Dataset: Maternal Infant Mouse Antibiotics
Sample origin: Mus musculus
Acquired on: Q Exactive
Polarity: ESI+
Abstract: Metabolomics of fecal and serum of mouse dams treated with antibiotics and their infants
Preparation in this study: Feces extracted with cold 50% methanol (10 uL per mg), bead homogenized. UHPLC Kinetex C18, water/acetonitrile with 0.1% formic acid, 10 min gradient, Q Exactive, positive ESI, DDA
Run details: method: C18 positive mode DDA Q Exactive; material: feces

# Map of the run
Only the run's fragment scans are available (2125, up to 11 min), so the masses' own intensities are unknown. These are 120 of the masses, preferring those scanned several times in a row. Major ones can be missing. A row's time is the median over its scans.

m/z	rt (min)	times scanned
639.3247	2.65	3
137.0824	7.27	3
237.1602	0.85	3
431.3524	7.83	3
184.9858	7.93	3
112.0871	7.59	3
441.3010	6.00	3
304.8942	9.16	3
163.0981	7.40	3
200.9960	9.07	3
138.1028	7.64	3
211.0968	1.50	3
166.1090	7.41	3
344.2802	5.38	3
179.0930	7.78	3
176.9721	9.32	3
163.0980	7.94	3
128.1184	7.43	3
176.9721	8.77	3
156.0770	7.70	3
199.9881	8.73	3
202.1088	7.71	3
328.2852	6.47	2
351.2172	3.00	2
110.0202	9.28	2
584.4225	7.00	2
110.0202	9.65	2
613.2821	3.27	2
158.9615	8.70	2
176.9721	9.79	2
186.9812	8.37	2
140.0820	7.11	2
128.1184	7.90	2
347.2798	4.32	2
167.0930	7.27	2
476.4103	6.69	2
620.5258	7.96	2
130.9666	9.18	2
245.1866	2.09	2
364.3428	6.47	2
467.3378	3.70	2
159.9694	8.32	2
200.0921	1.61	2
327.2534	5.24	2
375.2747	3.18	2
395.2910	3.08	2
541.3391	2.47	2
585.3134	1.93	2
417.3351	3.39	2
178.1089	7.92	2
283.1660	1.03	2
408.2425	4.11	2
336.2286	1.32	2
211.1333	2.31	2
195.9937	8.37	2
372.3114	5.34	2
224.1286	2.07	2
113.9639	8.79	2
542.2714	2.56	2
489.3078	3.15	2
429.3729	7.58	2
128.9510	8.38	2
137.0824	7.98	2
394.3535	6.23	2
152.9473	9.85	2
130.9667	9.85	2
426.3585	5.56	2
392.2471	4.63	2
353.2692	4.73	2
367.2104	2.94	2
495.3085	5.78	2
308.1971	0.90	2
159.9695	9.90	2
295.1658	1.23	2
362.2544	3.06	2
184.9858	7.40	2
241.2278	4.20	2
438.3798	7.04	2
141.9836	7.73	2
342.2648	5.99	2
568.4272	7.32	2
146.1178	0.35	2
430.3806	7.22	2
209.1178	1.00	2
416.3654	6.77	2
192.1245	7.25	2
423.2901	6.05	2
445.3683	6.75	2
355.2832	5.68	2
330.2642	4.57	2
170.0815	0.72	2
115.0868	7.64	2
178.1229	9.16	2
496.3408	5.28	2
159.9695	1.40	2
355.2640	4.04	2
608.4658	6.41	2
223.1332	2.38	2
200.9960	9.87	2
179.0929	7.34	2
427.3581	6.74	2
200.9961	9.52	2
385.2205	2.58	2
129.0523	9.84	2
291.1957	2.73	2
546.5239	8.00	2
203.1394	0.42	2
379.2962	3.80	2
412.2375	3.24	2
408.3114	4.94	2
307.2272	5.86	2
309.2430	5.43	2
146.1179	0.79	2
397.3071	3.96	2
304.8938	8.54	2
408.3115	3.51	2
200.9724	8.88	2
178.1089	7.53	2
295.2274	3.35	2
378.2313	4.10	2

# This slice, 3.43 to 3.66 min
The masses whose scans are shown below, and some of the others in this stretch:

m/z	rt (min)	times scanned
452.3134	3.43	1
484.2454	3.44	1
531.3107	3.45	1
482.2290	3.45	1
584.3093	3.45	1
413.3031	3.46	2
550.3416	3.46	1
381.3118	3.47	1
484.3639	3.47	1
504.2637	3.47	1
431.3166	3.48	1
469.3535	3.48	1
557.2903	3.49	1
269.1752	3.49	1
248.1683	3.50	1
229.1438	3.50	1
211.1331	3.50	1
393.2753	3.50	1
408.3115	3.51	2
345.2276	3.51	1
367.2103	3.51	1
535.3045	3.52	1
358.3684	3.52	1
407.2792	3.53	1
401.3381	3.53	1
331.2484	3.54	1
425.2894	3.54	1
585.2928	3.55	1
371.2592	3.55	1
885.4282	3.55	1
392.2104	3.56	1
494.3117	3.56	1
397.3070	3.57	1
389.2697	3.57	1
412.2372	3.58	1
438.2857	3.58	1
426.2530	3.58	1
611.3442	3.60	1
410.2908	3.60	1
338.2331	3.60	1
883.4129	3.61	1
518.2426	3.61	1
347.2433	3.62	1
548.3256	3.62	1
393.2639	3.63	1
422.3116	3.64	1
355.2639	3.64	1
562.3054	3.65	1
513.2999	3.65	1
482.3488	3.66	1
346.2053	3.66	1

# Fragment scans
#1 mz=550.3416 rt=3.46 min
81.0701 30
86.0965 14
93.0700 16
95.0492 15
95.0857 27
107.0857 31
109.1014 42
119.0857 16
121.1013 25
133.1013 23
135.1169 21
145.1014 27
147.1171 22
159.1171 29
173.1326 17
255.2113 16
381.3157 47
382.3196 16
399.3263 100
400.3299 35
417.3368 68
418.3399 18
Composition C27H52NO8S+; not identified further. Class: Steroids and steroid derivatives.
Assigned peaks: 255.2113 C19H27+; 173.1326 C13H17+; 159.1171 C12H15+; 147.1171 C11H15+; 145.1014 C11H13+; 135.1169 C10H15+; 133.1013 C10H13+; 119.0857 C9H11+; 109.1014 C8H13+; 107.0857 C8H11+; 95.0857 C7H11+; 95.0492 C6H7O+; 93.0700 C7H9+; 81.0701 C6H9+

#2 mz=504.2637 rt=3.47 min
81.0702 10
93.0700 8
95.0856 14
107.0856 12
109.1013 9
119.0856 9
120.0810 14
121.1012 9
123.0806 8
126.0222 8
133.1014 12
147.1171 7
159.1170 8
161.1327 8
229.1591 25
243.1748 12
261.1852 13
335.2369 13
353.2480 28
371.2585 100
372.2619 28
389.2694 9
Composition C24H42NO8S+; not identified further.

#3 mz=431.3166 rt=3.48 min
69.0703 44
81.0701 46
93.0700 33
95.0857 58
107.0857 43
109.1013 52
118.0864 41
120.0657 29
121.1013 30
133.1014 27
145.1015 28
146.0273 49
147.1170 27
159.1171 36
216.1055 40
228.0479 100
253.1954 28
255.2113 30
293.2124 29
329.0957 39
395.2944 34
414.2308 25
Best ion formula, uncertain: C27H43O4+.
Assigned peaks: 395.2944 C27H39O2+; 293.2124 C18H29O3+; 255.2113 C19H27+; 253.1954 C19H25+; 159.1171 C12H15+; 147.1170 C11H15+; 145.1015 C11H13+; 133.1014 C10H13+; 109.1013 C8H13+; 107.0857 C8H11+; 95.0857 C7H11+; 93.0700 C7H9+; 81.0701 C6H9+; 69.0703 C5H9+

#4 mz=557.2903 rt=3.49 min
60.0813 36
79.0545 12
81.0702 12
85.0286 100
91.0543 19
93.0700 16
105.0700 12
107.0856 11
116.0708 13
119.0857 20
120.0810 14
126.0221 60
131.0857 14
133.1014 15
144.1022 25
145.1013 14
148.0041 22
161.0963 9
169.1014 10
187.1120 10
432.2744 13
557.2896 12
Best ion formula, uncertain: C27H45N2O8S+.
Chance of each structure for C27H44N2O8S [M+H]+: C[N+](C)(C)CC(CC(=O)[O-])OC(=O)CCCCC=CCC=CCC=CCC=CCC(=O)NCCS(=O)(=O)O (in silico): 0.12; not listed: 0.88
Assigned peaks: 557.2896 C27H45N2O8S+ precursor; 432.2744 C25H38NO5+; 187.1120 C13H15O+; 169.1014 C13H13+; 161.0963 C11H13O+; 145.1013 C11H13+; 144.1022 C7H14NO2+; 133.1014 C10H13+; 131.0857 C10H11+; 126.0221 C2H8NO3S+; 120.0810 C8H10N+; 119.0857 C9H11+; 116.0708 C5H10NO2+; 107.0856 C8H11+; 105.0700 C8H9+; 93.0700 C7H9+; 91.0543 C7H7+; 85.0286 C4H5O2+; 81.0702 C6H9+; 79.0545 C6H7+; 60.0813 C3H10N+

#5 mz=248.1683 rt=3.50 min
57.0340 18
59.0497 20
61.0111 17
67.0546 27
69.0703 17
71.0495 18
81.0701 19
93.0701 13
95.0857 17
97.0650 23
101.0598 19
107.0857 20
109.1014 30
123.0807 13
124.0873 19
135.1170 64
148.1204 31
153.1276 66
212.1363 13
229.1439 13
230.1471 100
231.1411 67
Best ion formula, uncertain: C12H26NO2S+. This ion alone may not settle the call.
Assigned peaks: 231.1411 C12H23O2S+; 153.1276 C10H17O+; 135.1170 C10H15+; 123.0807 C8H11O+; 109.1014 C8H13+; 107.0857 C8H11+; 101.0598 C5H9O2+; 97.0650 C6H9O+; 95.0857 C7H11+; 93.0701 C7H9+; 81.0701 C6H9+; 71.0495 C4H7O+; 69.0703 C5H9+; 67.0546 C5H7+; 61.0111 C2H5S+; 59.0497 C3H7O+; 57.0340 C3H5O+

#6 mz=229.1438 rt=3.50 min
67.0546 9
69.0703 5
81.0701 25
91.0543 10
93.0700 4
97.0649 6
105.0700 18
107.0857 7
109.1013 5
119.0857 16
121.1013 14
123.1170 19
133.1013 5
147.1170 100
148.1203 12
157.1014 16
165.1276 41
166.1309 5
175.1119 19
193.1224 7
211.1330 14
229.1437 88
Likely the lipid FA 12:2;O2 (C12H20O4, [M+H]+).
Assigned peaks: 229.1437 C12H21O4+ precursor; 211.1330 C12H19O3+; 193.1224 C12H17O2+; 175.1119 C12H15O+; 165.1276 C11H17O+; 157.1014 C12H13+; 147.1170 C11H15+; 133.1013 C10H13+; 123.1170 C9H15+; 119.0857 C9H11+; 109.1013 C8H13+; 107.0857 C8H11+; 105.0700 C8H9+; 97.0649 C6H9O+; 93.0700 C7H9+; 91.0543 C7H7+; 81.0701 C6H9+; 69.0703 C5H9+; 67.0546 C5H7+

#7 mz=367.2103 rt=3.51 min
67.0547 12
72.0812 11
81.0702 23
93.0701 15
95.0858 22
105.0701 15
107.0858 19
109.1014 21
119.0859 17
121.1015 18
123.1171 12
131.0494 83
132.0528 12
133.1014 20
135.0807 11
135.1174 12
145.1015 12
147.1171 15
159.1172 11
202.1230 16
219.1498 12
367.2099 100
Best ion formula, uncertain: C18H32NaO6+.
Assigned peaks: 367.2099 C18H32NaO6+ precursor; 159.1172 C12H15+; 147.1171 C11H15+; 145.1015 C11H13+; 135.1174 C10H15+; 135.0807 C9H11O+; 133.1014 C10H13+; 131.0494 C9H7O+; 123.1171 C9H15+; 119.0859 C9H11+; 109.1014 C8H13+; 107.0858 C8H11+; 105.0701 C8H9+; 95.0858 C7H11+; 93.0701 C7H9+; 81.0702 C6H9+; 67.0547 C5H7+

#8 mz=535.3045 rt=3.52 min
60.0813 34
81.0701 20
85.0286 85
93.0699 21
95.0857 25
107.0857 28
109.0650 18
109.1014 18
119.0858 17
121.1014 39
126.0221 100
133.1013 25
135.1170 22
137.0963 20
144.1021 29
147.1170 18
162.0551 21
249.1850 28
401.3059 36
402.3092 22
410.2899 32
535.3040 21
Likely formula C25H46N2O8S ([M+H]+, ion C25H47N2O8S+).
Chance of each structure for C25H46N2O8S [M+H]+: C[N+](C)(C)CC(CC(=O)[O-])OC(=O)CCCCCCCC=CCCCCCC(=O)NCCS(=O)(=O)O (in silico): 0.18; not listed: 0.82
Assigned peaks: 535.3040 C25H47N2O8S+ precursor; 410.2899 C23H40NO5+; 249.1850 C16H25O2+; 162.0551 C9H8NO2+; 147.1170 C11H15+; 144.1021 C7H14NO2+; 137.0963 C9H13O+; 135.1170 C10H15+; 133.1013 C10H13+; 126.0221 C2H8NO3S+; 119.0858 C9H11+; 109.1014 C8H13+; 109.0650 C7H9O+; 107.0857 C8H11+; 95.0857 C7H11+; 93.0699 C7H9+; 85.0286 C4H5O2+; 81.0701 C6H9+; 60.0813 C3H10N+

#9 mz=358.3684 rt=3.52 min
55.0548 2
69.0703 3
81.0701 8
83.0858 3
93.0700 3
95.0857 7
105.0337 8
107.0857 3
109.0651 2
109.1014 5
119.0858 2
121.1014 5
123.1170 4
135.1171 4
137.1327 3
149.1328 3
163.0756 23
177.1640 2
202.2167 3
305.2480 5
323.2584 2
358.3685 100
Best ion formula, uncertain: C22H48NO2+. This ion alone may not settle the call.
Assigned peaks: 358.3685 C22H48NO2+ precursor; 202.2167 C12H28NO+; 177.1640 C13H21+; 149.1328 C11H17+; 137.1327 C10H17+; 135.1171 C10H15+; 123.1170 C9H15+; 109.1014 C8H13+; 107.0857 C8H11+; 95.0857 C7H11+; 93.0700 C7H9+; 83.0858 C6H11+; 81.0701 C6H9+; 69.0703 C5H9+; 55.0548 C4H7+

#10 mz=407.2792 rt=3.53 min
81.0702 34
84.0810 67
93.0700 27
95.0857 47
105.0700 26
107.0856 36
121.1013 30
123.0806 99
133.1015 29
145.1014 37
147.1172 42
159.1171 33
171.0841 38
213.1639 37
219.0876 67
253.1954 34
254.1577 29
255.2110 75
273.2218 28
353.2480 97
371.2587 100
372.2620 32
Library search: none. No formula scored well. Precursor loses 2 H2O to 371.2587, 3 H2O to 353.2480. Small ions: 159.1171 C12H15+, 147.1172 C11H15+, 145.1014 C11H13+, 133.1015 C10H13+, 123.0806 C8H11O+, 107.0856 C8H11+, 105.0700 C8H9+, 95.0857 C7H11+, 93.0700 C7H9+, 84.0810 C5H10N+, 81.0702 C6H9+. Often a marker: 84.0810 (lysine or pipecolate immonium); isomers are possible.

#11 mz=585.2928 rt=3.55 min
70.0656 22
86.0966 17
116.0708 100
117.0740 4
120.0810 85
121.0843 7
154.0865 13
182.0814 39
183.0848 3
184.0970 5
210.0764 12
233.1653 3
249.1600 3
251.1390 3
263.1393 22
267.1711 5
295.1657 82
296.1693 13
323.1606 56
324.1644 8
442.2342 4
Likely formula C30H40N4O8 ([M+H]+, ion C30H41N4O8+).
Assigned peaks: 323.1606 C16H23N2O5+; 295.1657 C15H23N2O4+; 267.1711 C14H23N2O3+; 263.1393 C14H19N2O3+; 210.0764 C10H12NO4+; 184.0970 C9H14NO3+; 182.0814 C9H12NO3+; 154.0865 C8H12NO2+; 120.0810 C8H10N+; 116.0708 C5H10NO2+; 86.0966 C5H12N+; 70.0656 C4H8N+

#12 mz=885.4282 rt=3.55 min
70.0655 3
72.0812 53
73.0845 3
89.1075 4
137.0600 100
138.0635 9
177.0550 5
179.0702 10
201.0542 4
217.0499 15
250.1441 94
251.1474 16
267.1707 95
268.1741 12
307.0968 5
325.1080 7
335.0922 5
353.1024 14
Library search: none. No formula scored well. Small ions: 137.0600 C8H9O2+, 72.0812 C4H10N+.

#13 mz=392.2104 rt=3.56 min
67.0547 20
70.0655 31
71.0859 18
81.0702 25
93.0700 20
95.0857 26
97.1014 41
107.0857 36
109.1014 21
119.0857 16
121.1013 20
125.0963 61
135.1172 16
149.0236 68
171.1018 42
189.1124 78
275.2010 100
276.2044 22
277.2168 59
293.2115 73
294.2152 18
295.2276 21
Best ion formula, uncertain: C18H34NO6S+. This scan alone may not settle the call.
Assigned peaks: 295.2276 C18H31O3+; 293.2115 C18H29O3+; 189.1124 C9H17O4+; 171.1018 C9H15O3+; 149.0236 C8H5O3+; 135.1172 C10H15+; 125.0963 C8H13O+; 119.0857 C9H11+; 109.1014 C8H13+; 107.0857 C8H11+; 97.1014 C7H13+; 95.0857 C7H11+; 93.0700 C7H9+; 81.0702 C6H9+; 71.0859 C5H11+; 67.0547 C5H7+

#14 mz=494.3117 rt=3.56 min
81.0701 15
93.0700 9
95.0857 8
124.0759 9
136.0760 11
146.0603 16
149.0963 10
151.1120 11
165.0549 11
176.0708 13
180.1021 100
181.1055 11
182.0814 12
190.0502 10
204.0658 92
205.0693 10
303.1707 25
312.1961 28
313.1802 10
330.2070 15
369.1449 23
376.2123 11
Best ion formula, uncertain: C27H44NO7+. This scan alone may not settle the call.
Assigned peaks: 376.2123 C21H30NO5+; 330.2070 C20H28NO3+; 204.0658 C11H10NO3+; 190.0502 C10H8NO3+; 182.0814 C9H12NO3+; 180.1021 C10H14NO2+; 176.0708 C10H10NO2+; 165.0549 C9H9O3+; 151.1120 C10H15O+; 149.0963 C10H13O+; 146.0603 C9H8NO+; 136.0760 C8H10NO+; 124.0759 C7H10NO+; 95.0857 C7H11+; 93.0700 C7H9+; 81.0701 C6H9+

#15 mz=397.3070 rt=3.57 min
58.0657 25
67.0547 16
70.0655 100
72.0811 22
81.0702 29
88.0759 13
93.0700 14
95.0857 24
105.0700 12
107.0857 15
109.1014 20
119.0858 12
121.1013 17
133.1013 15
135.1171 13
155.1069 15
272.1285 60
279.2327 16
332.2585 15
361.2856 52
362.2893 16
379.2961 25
Likely formula C22H40N2O4 ([M+H]+, ion C22H41N2O4+).
Assigned peaks: 379.2961 C22H39N2O3+; 361.2856 C22H37N2O2+; 332.2585 C21H34NO2+; 279.2327 C18H31O2+; 155.1069 C9H15O2+; 135.1171 C10H15+; 133.1013 C10H13+; 119.0858 C9H11+; 109.1014 C8H13+; 107.0857 C8H11+; 105.0700 C8H9+; 95.0857 C7H11+; 93.0700 C7H9+; 88.0759 C4H10NO+; 81.0702 C6H9+; 72.0811 C4H10N+; 70.0655 C4H8N+; 67.0547 C5H7+; 58.0657 C3H8N+

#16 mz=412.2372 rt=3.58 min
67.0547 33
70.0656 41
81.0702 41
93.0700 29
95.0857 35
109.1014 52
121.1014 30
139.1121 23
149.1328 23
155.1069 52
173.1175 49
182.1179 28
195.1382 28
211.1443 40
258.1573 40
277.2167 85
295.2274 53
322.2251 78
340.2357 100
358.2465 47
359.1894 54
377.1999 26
Best ion formula, uncertain: C18H38NO7S+. This ion alone may not settle the call.
Assigned peaks: 377.1999 C18H33O6S+; 359.1894 C18H31O5S+; 195.1382 C12H19O2+; 182.1179 C10H16NO2+; 173.1175 C9H17O3+; 155.1069 C9H15O2+; 149.1328 C11H17+; 139.1121 C9H15O+; 109.1014 C8H13+; 95.0857 C7H11+; 93.0700 C7H9+; 81.0702 C6H9+; 70.0656 C4H8N+; 67.0547 C5H7+

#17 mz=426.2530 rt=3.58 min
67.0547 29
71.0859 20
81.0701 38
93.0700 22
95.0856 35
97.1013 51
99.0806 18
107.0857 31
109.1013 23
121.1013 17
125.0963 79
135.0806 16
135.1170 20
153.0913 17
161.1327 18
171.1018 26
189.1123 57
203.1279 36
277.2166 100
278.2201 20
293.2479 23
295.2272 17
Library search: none. No formula scored well. Small ions: 171.1018 C9H15O3+, 161.1327 C12H17+, 153.0913 C9H13O2+, 135.1170 C10H15+, 135.0806 C9H11O+, 125.0963 C8H13O+, 109.1013 C8H13+, 107.0857 C8H11+, 99.0806 C6H11O+, 97.1013 C7H13+, 95.0856 C7H11+, 93.0700 C7H9+, 81.0701 C6H9+, 71.0859 C5H11+, 67.0547 C5H7+.

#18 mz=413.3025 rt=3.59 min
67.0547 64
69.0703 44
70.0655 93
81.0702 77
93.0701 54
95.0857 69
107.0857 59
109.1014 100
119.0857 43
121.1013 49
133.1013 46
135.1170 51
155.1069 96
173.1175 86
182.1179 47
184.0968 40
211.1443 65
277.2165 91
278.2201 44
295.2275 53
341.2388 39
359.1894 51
Best ion formula, uncertain: C22H41N2O5+. This scan alone may not settle the call.
Assigned peaks: 295.2275 C18H31O3+; 277.2165 C18H29O2+; 211.1443 C11H19N2O2+; 184.0968 C9H14NO3+; 182.1179 C10H16NO2+; 173.1175 C9H17O3+; 155.1069 C9H15O2+; 135.1170 C10H15+; 133.1013 C10H13+; 119.0857 C9H11+; 109.1014 C8H13+; 107.0857 C8H11+; 95.0857 C7H11+; 93.0701 C7H9+; 81.0702 C6H9+; 70.0655 C4H8N+; 69.0703 C5H9+; 67.0547 C5H7+

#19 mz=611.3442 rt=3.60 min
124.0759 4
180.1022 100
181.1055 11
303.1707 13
Best ion formula, uncertain: C33H47N4O7+. Class: Tetrapyrroles and derivatives.
Assigned peaks: 303.1707 C17H23N2O3+; 180.1022 C10H14NO2+

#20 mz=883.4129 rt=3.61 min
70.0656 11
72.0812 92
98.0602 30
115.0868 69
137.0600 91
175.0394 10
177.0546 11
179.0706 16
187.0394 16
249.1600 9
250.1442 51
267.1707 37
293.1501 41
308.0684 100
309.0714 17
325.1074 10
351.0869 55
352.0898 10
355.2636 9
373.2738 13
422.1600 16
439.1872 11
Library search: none. No formula scored well. Small ions: 137.0600 C8H9O2+, 115.0868 C5H11N2O+, 98.0602 C5H8NO+, 72.0812 C4H10N+, 70.0656 C4H8N+.

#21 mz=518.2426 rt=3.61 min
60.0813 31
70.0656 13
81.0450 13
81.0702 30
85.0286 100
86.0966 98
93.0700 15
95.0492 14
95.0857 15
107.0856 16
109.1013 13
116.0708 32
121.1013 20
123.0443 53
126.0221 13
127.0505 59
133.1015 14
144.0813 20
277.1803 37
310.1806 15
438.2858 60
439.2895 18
Likely formula C24H39NO9S ([M+H]+, ion C24H40NO9S+).
Assigned peaks: 438.2858 C24H40NO6+; 277.1803 C17H25O3+; 144.0813 C10H10N+; 133.1015 C10H13+; 126.0221 C2H8NO3S+; 123.0443 C7H7O2+; 116.0708 C5H10NO2+; 109.1013 C8H13+; 107.0856 C8H11+; 95.0857 C7H11+; 95.0492 C6H7O+; 93.0700 C7H9+; 86.0966 C5H12N+; 85.0286 C4H5O2+; 81.0702 C6H9+; 70.0656 C4H8N+; 60.0813 C3H10N+

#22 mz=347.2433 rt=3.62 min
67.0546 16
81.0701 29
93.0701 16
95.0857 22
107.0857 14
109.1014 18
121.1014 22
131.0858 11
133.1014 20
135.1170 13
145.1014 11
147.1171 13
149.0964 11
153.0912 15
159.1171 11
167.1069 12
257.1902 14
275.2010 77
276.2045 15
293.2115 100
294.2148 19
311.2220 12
Likely formula C18H34O6 ([M+H]+, ion C18H35O6+). Class: Fatty Acyls.
Assigned peaks: 311.2220 C18H31O4+; 293.2115 C18H29O3+; 275.2010 C18H27O2+; 257.1902 C18H25O+; 167.1069 C10H15O2+; 159.1171 C12H15+; 153.0912 C9H13O2+; 149.0964 C10H13O+; 147.1171 C11H15+; 145.1014 C11H13+; 135.1170 C10H15+; 133.1014 C10H13+; 131.0858 C10H11+; 109.1014 C8H13+; 107.0857 C8H11+; 95.0857 C7H11+; 93.0701 C7H9+; 81.0701 C6H9+; 67.0546 C5H7+

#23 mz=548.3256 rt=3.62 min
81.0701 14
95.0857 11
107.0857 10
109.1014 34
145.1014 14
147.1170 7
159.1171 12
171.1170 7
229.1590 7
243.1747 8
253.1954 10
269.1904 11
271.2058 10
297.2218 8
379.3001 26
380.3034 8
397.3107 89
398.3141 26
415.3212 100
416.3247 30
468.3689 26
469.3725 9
Best ion formula, uncertain: C27H50NO8S+.

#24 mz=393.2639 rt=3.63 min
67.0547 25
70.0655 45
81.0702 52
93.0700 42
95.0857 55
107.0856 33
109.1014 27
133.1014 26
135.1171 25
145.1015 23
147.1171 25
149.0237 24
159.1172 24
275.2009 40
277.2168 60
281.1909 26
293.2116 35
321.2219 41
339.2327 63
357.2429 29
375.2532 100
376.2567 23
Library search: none. No formula scored well. Precursor loses H2O to 375.2532, 2 H2O to 357.2429, 3 H2O to 339.2327. Small ions: 159.1172 C12H15+, 147.1171 C11H15+, 145.1015 C11H13+, 135.1171 C10H15+, 133.1014 C10H13+, 109.1014 C8H13+, 107.0856 C8H11+, 95.0857 C7H11+, 93.0700 C7H9+, 81.0702 C6H9+, 70.0655 C4H8N+, 67.0547 C5H7+. Often a marker: 70.0655 (proline immonium); isomers are possible.

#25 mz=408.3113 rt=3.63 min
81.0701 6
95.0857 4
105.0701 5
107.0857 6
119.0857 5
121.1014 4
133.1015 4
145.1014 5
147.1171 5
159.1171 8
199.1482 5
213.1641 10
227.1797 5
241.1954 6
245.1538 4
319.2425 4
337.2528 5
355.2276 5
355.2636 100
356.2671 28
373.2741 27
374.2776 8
[M+NH4]+ of C24H38O4; a weak lead is 7alpha-hydroxy-3-oxo-5beta-cholan-24-oate, CC(CCC(=O)O)C1CCC2C3C(O)CC4CC(=O)CCC4(C)C3CCC12C or something close to it. Class: Steroids and steroid derivatives.
Assigned peaks: 373.2741 C24H37O3+; 355.2636 C24H35O2+; 337.2528 C24H33O+; 319.2425 C24H31+; 213.1641 C16H21+; 199.1482 C15H19+; 159.1171 C12H15+; 147.1171 C11H15+; 145.1014 C11H13+; 133.1015 C10H13+; 119.0857 C9H11+; 107.0857 C8H11+; 105.0701 C8H9+; 95.0857 C7H11+; 81.0701 C6H9+

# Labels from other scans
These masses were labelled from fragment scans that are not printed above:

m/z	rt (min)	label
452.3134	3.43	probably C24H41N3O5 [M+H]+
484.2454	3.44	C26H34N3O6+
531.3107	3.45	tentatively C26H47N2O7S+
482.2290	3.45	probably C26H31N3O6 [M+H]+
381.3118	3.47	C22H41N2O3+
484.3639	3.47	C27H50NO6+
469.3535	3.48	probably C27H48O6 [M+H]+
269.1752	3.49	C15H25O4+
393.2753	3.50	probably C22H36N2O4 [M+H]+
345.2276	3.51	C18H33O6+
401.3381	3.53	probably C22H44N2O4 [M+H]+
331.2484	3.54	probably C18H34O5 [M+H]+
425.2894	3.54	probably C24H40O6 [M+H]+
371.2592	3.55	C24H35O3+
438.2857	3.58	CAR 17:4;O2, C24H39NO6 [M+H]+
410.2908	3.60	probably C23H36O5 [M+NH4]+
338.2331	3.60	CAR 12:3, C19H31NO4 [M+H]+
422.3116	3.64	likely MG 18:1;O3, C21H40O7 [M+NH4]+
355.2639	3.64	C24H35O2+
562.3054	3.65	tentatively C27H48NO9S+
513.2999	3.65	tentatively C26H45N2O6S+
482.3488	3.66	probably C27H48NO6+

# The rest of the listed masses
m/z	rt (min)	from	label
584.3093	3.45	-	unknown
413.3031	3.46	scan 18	tentatively C22H41N2O5+
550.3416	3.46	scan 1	C27H52NO8S+
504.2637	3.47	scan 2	probably C24H42NO8S+
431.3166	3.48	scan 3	tentatively C27H43O4+
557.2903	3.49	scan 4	tentatively C27H45N2O8S+
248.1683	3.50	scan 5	tentatively C12H26NO2S+
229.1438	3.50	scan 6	likely FA 12:2;O2, C12H20O4 [M+H]+
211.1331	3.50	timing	probably [M+H-H2O]+ of the molecule that gives 229.1438 (likely FA 12:2;O2)
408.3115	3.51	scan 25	tentatively 7alpha-hydroxy-3-oxo-5beta-cholan-24-oate or an isomer, C24H38O4 [M+NH4]+
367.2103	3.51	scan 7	tentatively C18H32NaO6+
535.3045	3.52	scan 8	probably C25H46N2O8S [M+H]+
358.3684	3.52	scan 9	tentatively C22H48NO2+
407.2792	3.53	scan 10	unknown
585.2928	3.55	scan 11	probably C30H40N4O8 [M+H]+
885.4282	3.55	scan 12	unknown
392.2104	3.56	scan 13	tentatively C18H34NO6S+
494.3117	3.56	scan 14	tentatively C27H44NO7+
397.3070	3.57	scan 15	probably C22H40N2O4 [M+H]+
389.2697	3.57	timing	probably [M+H-2H2O]+ of the molecule that gives 425.2894 (C24H40O6)
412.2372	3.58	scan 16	tentatively C18H38NO7S+
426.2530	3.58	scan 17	unknown
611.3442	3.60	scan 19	tentatively C33H47N4O7+
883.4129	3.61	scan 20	unknown
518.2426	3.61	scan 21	probably C24H39NO9S [M+H]+
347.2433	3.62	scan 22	probably C18H34O6 [M+H]+
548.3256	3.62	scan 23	tentatively C27H50NO8S+
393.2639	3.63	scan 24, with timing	probably [M+H]+ of the molecule that gives 410.2908 (C23H36O5)
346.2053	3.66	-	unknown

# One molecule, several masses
- At 3.50 min, 2 masses probably come from one molecule, likely FA 12:2;O2 (C12H20O4): 229.1438 [M+H]+ and 211.1331 [M+H-H2O]+.
- At 3.54 min, 2 masses probably come from one molecule, C24H40O6: 425.2894 [M+H]+ and 389.2697 [M+H-2H2O]+.
- At 3.60 min, 2 masses probably come from one molecule, C23H36O5: 410.2908 [M+NH4]+ and 393.2639 [M+H]+.